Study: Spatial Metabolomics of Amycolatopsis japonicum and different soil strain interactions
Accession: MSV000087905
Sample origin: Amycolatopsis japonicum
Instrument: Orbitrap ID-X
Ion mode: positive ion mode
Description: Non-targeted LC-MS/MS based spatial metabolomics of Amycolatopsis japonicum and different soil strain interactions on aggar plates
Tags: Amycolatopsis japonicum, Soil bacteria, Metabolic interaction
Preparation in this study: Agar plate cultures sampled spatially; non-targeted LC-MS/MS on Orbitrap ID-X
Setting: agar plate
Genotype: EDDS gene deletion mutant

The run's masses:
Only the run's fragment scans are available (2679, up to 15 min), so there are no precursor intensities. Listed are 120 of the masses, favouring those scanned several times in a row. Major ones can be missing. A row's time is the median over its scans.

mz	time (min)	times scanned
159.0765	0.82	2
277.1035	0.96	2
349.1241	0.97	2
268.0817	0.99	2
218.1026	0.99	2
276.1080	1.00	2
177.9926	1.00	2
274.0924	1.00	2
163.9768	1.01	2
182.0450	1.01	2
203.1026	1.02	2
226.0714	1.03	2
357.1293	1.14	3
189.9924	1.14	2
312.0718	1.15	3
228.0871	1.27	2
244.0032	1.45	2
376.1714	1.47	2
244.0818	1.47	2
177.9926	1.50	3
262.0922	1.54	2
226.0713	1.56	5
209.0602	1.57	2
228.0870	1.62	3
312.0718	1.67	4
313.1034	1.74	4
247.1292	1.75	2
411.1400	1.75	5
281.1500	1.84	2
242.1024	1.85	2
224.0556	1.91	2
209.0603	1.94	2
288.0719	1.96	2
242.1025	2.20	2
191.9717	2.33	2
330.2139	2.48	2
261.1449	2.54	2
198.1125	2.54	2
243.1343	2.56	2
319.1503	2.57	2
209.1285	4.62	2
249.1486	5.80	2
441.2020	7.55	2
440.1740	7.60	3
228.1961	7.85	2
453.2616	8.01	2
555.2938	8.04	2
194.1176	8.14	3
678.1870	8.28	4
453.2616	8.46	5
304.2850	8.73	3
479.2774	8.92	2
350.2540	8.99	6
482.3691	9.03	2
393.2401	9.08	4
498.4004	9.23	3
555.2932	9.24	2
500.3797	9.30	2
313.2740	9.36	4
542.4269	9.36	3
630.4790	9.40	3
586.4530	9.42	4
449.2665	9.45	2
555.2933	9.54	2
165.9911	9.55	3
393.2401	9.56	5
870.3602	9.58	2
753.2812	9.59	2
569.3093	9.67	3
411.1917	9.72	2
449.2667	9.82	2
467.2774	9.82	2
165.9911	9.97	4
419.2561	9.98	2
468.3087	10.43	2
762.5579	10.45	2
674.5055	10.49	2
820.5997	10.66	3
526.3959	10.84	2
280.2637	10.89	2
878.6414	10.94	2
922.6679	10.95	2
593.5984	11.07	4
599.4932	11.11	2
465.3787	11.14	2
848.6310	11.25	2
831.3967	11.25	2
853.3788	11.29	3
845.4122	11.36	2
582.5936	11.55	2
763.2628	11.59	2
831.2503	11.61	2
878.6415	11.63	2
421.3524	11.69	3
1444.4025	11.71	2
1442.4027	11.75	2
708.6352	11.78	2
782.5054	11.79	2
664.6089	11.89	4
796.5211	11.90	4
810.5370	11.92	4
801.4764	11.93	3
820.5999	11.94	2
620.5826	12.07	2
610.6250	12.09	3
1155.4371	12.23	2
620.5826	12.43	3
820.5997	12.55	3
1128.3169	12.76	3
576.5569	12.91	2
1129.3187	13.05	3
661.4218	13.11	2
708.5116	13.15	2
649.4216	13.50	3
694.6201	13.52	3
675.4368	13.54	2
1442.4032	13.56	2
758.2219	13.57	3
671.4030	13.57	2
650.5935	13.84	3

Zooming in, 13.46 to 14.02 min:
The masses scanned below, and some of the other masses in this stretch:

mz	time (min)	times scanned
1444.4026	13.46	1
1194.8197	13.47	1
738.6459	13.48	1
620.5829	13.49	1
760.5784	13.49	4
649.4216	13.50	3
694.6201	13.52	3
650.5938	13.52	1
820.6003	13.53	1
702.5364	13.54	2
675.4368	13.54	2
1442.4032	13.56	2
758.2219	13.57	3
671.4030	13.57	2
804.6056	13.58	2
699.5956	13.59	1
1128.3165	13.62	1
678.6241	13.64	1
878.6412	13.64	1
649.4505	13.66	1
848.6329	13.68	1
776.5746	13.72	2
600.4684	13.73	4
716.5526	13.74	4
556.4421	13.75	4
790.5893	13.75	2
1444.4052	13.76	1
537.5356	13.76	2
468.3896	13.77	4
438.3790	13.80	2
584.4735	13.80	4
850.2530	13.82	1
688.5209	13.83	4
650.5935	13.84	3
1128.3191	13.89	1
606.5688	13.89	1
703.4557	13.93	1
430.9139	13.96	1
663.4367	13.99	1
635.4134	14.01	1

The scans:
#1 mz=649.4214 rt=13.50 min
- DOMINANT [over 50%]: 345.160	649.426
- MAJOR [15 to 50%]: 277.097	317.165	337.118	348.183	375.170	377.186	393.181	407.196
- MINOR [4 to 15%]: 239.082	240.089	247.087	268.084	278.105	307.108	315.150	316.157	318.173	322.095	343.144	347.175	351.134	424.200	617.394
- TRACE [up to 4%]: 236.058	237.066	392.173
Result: Formula candidates: C39H57N2O6+, score 0.43.

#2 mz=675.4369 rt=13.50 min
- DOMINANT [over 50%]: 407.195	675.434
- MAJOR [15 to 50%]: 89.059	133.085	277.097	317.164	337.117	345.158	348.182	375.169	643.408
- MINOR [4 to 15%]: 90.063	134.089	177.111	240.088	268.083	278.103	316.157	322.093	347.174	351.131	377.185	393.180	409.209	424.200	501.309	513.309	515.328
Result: Precursor loses CH4O to 643.408. Fragments with one fitting formula: 89.059 C4H9O2+. Commonly read as 89.059 (polyethylene glycol unit), though other structures fit.

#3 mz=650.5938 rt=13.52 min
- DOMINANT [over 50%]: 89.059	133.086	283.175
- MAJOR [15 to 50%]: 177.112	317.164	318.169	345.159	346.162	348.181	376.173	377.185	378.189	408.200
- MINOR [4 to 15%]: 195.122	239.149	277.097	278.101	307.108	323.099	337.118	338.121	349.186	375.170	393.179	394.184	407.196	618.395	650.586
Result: Fragments with one fitting formula: 133.086 C6H13O3+, 89.059 C4H9O2+. Commonly read as 133.086 (polyethylene glycol unit), 89.059 (polyethylene glycol unit), though other structures fit.

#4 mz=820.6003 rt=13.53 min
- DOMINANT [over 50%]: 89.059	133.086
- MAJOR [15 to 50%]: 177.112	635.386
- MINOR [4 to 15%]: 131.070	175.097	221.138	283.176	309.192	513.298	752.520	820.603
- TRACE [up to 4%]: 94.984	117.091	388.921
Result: Tentative composition C40H86NO15+. This spectrum alone may not be enough to confirm it. (p = 0.65).
Annotated peaks: 89.059 C4H9O2+; 131.070 C6H11O3+; 133.086 C6H13O3+; 175.097 C8H15O4+; 177.112 C8H17O4+; 221.138 C10H21O5+; 283.176 C12H27O7+; 635.386 C28H59O15+ (C12H27N lost); 820.603 C40H86NO15+ precursor

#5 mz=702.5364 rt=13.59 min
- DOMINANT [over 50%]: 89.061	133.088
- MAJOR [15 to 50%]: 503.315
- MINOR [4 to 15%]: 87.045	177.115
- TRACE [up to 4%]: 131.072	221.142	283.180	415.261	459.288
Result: Tentative composition C35H76NO12+.

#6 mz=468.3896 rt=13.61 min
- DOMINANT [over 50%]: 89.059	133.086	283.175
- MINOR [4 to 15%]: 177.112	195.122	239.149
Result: C24H54NO7+; most likely C24H50O7 as [M+NH4]+. No structure assigned. (p = 0.84).
Annotated peaks: 195.122 C8H19O5+; 239.149 C10H23O6+; 283.175 C12H27O7+ (C12H27N lost)
Structure candidates for C24H50O7 [M+NH4]+, most likely first: Hexaethylene glycol monododecyl ether, CCCCCCCCCCCCOCCOCCOCCOCCOCCOCCO 0.38; CCCCCCCCCCC(C)OCCOCCOCCOCCOCCOCCO (in silico) 0.05; something else 0.57

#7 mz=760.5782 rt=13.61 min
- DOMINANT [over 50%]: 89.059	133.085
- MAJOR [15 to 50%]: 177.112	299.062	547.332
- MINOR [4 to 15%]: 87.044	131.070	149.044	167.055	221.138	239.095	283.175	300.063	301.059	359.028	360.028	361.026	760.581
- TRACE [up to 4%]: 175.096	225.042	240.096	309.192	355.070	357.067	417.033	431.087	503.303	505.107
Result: Tentative composition C38H82NO13+. (p = 0.59).
Annotated peaks: 87.044 C4H7O2+; 89.059 C4H9O2+; 131.070 C6H11O3+; 133.085 C6H13O3+; 149.044 C5H9O5+; 167.055 C5H11O6+; 177.112 C8H17O4+; 221.138 C10H21O5+; 283.175 C12H27O7+; 547.332 C24H51O13+; 760.581 C38H82NO13+ precursor

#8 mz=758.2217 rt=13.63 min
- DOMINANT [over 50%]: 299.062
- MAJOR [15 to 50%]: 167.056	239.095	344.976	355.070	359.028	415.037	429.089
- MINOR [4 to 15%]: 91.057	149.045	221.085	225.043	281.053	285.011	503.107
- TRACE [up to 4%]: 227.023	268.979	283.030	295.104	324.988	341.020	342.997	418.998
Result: Reads as siloxane background ion. (p = 0.95)

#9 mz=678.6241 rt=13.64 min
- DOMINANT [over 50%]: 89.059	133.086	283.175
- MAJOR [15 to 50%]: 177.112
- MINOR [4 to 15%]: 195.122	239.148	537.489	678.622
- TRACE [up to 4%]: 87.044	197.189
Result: Fragments with one fitting formula: 133.086 C6H13O3+, 89.059 C4H9O2+. Commonly read as 133.086 (polyethylene glycol unit), 89.059 (polyethylene glycol unit), though other structures fit.

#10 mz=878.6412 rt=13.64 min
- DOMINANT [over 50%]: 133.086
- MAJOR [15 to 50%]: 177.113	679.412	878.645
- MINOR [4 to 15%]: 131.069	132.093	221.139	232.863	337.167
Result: Tentative composition C43H92NO16+. (p = 0.61).
Annotated peaks: 131.069 C6H11O3+; 133.086 C6H13O3+; 177.113 C8H17O4+; 679.412 C30H63O16+ (C13H29N lost); 878.645 C43H92NO16+ precursor
Structure candidates for C43H88O16 [M+NH4]+, most likely first: CCCCCCCCCCCCCOCCOCCOCCOCCOCCOCCOCCOCCOCCOCCOCCOCCOCCOCCOCCO 0.32; something else 0.68

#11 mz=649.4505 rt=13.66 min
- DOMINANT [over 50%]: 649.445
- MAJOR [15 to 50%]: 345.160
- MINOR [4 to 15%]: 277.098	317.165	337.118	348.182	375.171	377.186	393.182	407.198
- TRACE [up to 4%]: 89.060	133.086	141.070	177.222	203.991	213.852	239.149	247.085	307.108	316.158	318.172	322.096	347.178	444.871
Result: Fragments with one fitting formula: 133.086 C6H13O3+, 89.060 C4H9O2+. Commonly read as 89.060 (polyethylene glycol unit), though other structures fit.

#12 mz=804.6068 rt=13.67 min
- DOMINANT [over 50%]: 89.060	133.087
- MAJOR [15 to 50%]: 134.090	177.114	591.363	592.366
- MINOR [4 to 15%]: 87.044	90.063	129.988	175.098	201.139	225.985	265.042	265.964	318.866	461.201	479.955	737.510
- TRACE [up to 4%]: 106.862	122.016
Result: Fragments with one fitting formula: 89.060 C4H9O2+, 87.044 C4H7O2+. Commonly read as 89.060 (polyethylene glycol unit), though other structures fit.

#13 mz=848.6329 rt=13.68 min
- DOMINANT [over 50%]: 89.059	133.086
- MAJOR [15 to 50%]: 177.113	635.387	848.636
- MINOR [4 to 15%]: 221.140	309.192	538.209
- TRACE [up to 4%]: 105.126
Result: Tentative composition C42H90NO15+. (p = 0.58).
Annotated peaks: 89.059 C4H9O2+; 133.086 C6H13O3+; 177.113 C8H17O4+; 848.636 C42H90NO15+ precursor
Structure candidates for C42H86O15 [M+NH4]+, most likely first: CCCCCCCCCCCCCCOCCOCCOCCOCCOCCOCCOCCOCCOCCOCCOCCOCCOCCOCCO 0.46; something else 0.54

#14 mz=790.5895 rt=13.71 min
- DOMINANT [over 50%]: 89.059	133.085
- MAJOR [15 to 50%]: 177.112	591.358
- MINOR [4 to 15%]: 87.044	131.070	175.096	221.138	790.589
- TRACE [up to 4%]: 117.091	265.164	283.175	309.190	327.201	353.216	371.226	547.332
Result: C39H84NO14+; most likely C39H80O14 as [M+NH4]+. No structure assigned. (p = 0.77).
Annotated peaks: 87.044 C4H7O2+; 89.059 C4H9O2+; 131.070 C6H11O3+; 133.085 C6H13O3+; 175.096 C8H15O4+; 177.112 C8H17O4+; 221.138 C10H21O5+; 591.358 C26H55O14+ (C13H29N lost); 790.589 C39H84NO14+ precursor

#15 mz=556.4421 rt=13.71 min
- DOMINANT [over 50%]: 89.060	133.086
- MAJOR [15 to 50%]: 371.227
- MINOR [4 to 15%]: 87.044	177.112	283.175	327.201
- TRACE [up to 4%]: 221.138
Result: [M+NH4]+ of C28H58O9; probably Octaethylene glycol monododecyl ether, CCCCCCCCCCCCOCCOCCOCCOCCOCCOCCOCCOCCO or a near isomer. (p = 0.71). Likely class: Organooxygen compounds.
Annotated peaks: 87.044 C4H7O2+; 89.060 C4H9O2+; 133.086 C6H13O3+; 177.112 C8H17O4+; 283.175 C12H27O7+; 327.201 C14H31O8+; 371.227 C16H35O9+ (C12H27N lost)

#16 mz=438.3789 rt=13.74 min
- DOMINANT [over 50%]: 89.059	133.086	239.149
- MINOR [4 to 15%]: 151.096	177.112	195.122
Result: C23H52NO6+; most likely C23H48O6 as [M+NH4]+. No structure assigned. (p = 0.89).
Annotated peaks: 151.096 C6H15O4+; 195.122 C8H19O5+; 239.149 C10H23O6+ (C13H29N lost)
Structure candidates for C23H48O6 [M+NH4]+, most likely first: 2-[2-[2-[2-(2-tridecoxyethoxy)ethoxy]ethoxy]ethoxy]ethanol, CCCCCCCCCCCCCOCCOCCOCCOCCOCCO 0.20; CCCCCCCCCCCC(C)OCCOCCOCCOCCOCCO (in silico) 0.11; something else 0.69

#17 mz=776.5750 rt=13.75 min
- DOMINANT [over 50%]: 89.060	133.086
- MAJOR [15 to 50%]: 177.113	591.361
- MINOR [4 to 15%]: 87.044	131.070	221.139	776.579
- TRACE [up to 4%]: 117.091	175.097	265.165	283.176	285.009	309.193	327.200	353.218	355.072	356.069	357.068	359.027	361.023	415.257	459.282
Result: Tentative composition C38H82NO14+. (p = 0.50).
Annotated peaks: 87.044 C4H7O2+; 89.060 C4H9O2+; 131.070 C6H11O3+; 133.086 C6H13O3+; 177.113 C8H17O4+; 221.139 C10H21O5+; 776.579 C38H82NO14+ precursor
Structure candidates for C38H78O14 [M+NH4]+, most likely first: CCCCCCCCCCCCOCCOCCOCCOCCOCCOCCOCCOCCOCCOCCOCCOCCOCCO 0.42; something else 0.58

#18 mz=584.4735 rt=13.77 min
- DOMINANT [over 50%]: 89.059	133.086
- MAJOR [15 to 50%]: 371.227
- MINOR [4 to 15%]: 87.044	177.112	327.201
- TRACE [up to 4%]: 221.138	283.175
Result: Tentatively CCCCCCCCCCCCCCOCCOCCOCCOCCOCCOCCOCCOCCO or a related isomer (C30H62O9, [M+NH4]+). (p = 0.60). Likely class: Organooxygen compounds.
Annotated peaks: 87.044 C4H7O2+; 89.059 C4H9O2+; 133.086 C6H13O3+; 177.112 C8H17O4+; 327.201 C14H31O8+; 371.227 C16H35O9+

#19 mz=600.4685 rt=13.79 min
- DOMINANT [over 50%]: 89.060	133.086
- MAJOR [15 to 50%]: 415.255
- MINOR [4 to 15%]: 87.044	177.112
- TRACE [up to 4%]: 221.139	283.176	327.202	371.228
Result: [M+NH4]+ of C30H62O10; probably Polidocanol, CCCCCCCCCCCCOCCOCCOCCOCCOCCOCCOCCOCCOCCO or a near isomer. (p = 0.86). Likely class: Organooxygen compounds.
Annotated peaks: 87.044 C4H7O2+; 89.060 C4H9O2+; 133.086 C6H13O3+; 177.112 C8H17O4+; 415.255 C18H39O10+ (C12H27N lost)

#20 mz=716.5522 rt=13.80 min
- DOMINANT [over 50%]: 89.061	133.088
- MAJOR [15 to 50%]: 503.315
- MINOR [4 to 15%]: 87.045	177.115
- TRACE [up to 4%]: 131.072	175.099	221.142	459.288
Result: Tentative composition C36H78NO12+. A better scan would help confirm this.

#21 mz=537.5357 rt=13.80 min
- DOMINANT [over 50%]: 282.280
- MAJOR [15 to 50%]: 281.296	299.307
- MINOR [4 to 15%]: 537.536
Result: The ion is C34H69N2O2+.

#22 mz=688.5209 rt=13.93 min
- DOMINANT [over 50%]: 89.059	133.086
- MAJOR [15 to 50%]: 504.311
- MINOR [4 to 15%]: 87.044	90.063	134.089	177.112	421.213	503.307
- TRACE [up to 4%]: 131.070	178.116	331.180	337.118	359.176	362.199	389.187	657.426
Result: C34H74NO12+; most likely C34H70O12 as [M+NH4]+. No structure assigned. (p = 0.85). Likely class: Organooxygen compounds.
Annotated peaks: 87.044 C4H7O2+; 89.059 C4H9O2+; 133.086 C6H13O3+; 177.112 C8H17O4+; 503.307 C22H47O12+ (C12H27N lost)
Structure candidates for C34H70O12 [M+NH4]+, most likely first: CCCCCCCCCCCCOCCOCCOCCOCCOCCOCCOCCOCCOCCOCCOCCO 0.36; CCCCCCCCCCC(C)OCCOCCOCCOCCOCCOCCOCCOCCOCCOCCOCCO (in silico) 0.04; something else 0.60

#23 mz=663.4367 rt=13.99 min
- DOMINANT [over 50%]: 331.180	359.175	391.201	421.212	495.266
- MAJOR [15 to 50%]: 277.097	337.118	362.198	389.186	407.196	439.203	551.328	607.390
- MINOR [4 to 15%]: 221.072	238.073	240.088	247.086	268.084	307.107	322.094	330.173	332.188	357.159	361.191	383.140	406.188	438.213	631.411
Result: Tentative composition C40H59N2O6+. (p = 0.59).
Annotated peaks: 221.072 C14H9N2O+; 247.086 C16H11N2O+; 277.097 C17H13N2O2+; 307.107 C18H15N2O3+; 322.094 C18H14N2O4+•; 331.180 C22H23N2O+; 337.118 C19H17N2O4+; 357.159 C23H21N2O2+; 359.175 C23H23N2O2+; 361.191 C23H25N2O2+; 362.198 C23H26N2O2+•; 389.186 C24H25N2O3+; 391.201 C24H27N2O3+; 407.196 C24H27N2O4+; 421.212 C25H29N2O4+; 631.411 C39H55N2O5+ (CH4O lost)

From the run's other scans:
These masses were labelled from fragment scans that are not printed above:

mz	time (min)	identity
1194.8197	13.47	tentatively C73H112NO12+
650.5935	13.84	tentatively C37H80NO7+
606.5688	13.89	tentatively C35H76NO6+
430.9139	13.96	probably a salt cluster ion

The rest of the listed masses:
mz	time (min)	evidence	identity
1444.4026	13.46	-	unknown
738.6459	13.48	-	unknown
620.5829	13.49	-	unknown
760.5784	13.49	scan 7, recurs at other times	tentatively C38H82NO13+ (perhaps background, or a peak's tail)
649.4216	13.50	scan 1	unknown
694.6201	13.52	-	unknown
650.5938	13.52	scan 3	unknown
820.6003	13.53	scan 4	tentatively C40H86NO15+
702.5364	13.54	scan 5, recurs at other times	tentatively C35H76NO12+ (perhaps background, or a peak's tail)
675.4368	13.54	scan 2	unknown
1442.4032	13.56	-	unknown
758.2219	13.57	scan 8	probably a siloxane background ion
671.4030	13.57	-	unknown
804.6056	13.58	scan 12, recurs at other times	unknown (perhaps background, or a peak's tail)
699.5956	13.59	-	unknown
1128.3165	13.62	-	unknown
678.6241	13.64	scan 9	unknown
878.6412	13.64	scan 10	tentatively C43H92NO16+
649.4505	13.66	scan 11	unknown
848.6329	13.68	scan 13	tentatively C42H90NO15+
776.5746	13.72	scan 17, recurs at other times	tentatively C38H82NO14+ (perhaps background, or a peak's tail)
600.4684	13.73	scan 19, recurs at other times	likely Polidocanol or an isomer, C30H62O10 [M+NH4]+, usually a lab contaminant (perhaps background, or a peak's tail)
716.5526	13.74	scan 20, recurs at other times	tentatively C36H78NO12+ (perhaps background, or a peak's tail)
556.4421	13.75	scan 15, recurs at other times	likely Octaethylene glycol monododecyl ether or an isomer, C28H58O9 [M+NH4]+, usually a lab contaminant (perhaps background, or a peak's tail)
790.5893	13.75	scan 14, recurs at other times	probably C39H80O14 [M+NH4]+ (perhaps background, or a peak's tail)
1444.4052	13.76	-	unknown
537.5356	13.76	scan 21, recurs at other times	probably C34H69N2O2+ (perhaps background, or a peak's tail)
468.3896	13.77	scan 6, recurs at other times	probably C24H50O7 [M+NH4]+ (perhaps background, or a peak's tail)
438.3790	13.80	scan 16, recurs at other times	probably C23H48O6 [M+NH4]+ (perhaps background, or a peak's tail)
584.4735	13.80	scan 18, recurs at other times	tentatively CCCCCCCCCCCCCCOCCOCCOCCOCCOCCOCCOCCOCCO or an isomer, C30H62O9 [M+NH4]+, usually a lab contaminant (perhaps background, or a peak's tail)
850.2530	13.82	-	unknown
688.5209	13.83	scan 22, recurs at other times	probably C34H70O12 [M+NH4]+ (perhaps background, or a peak's tail)
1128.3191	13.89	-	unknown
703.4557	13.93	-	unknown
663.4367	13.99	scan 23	tentatively C40H59N2O6+
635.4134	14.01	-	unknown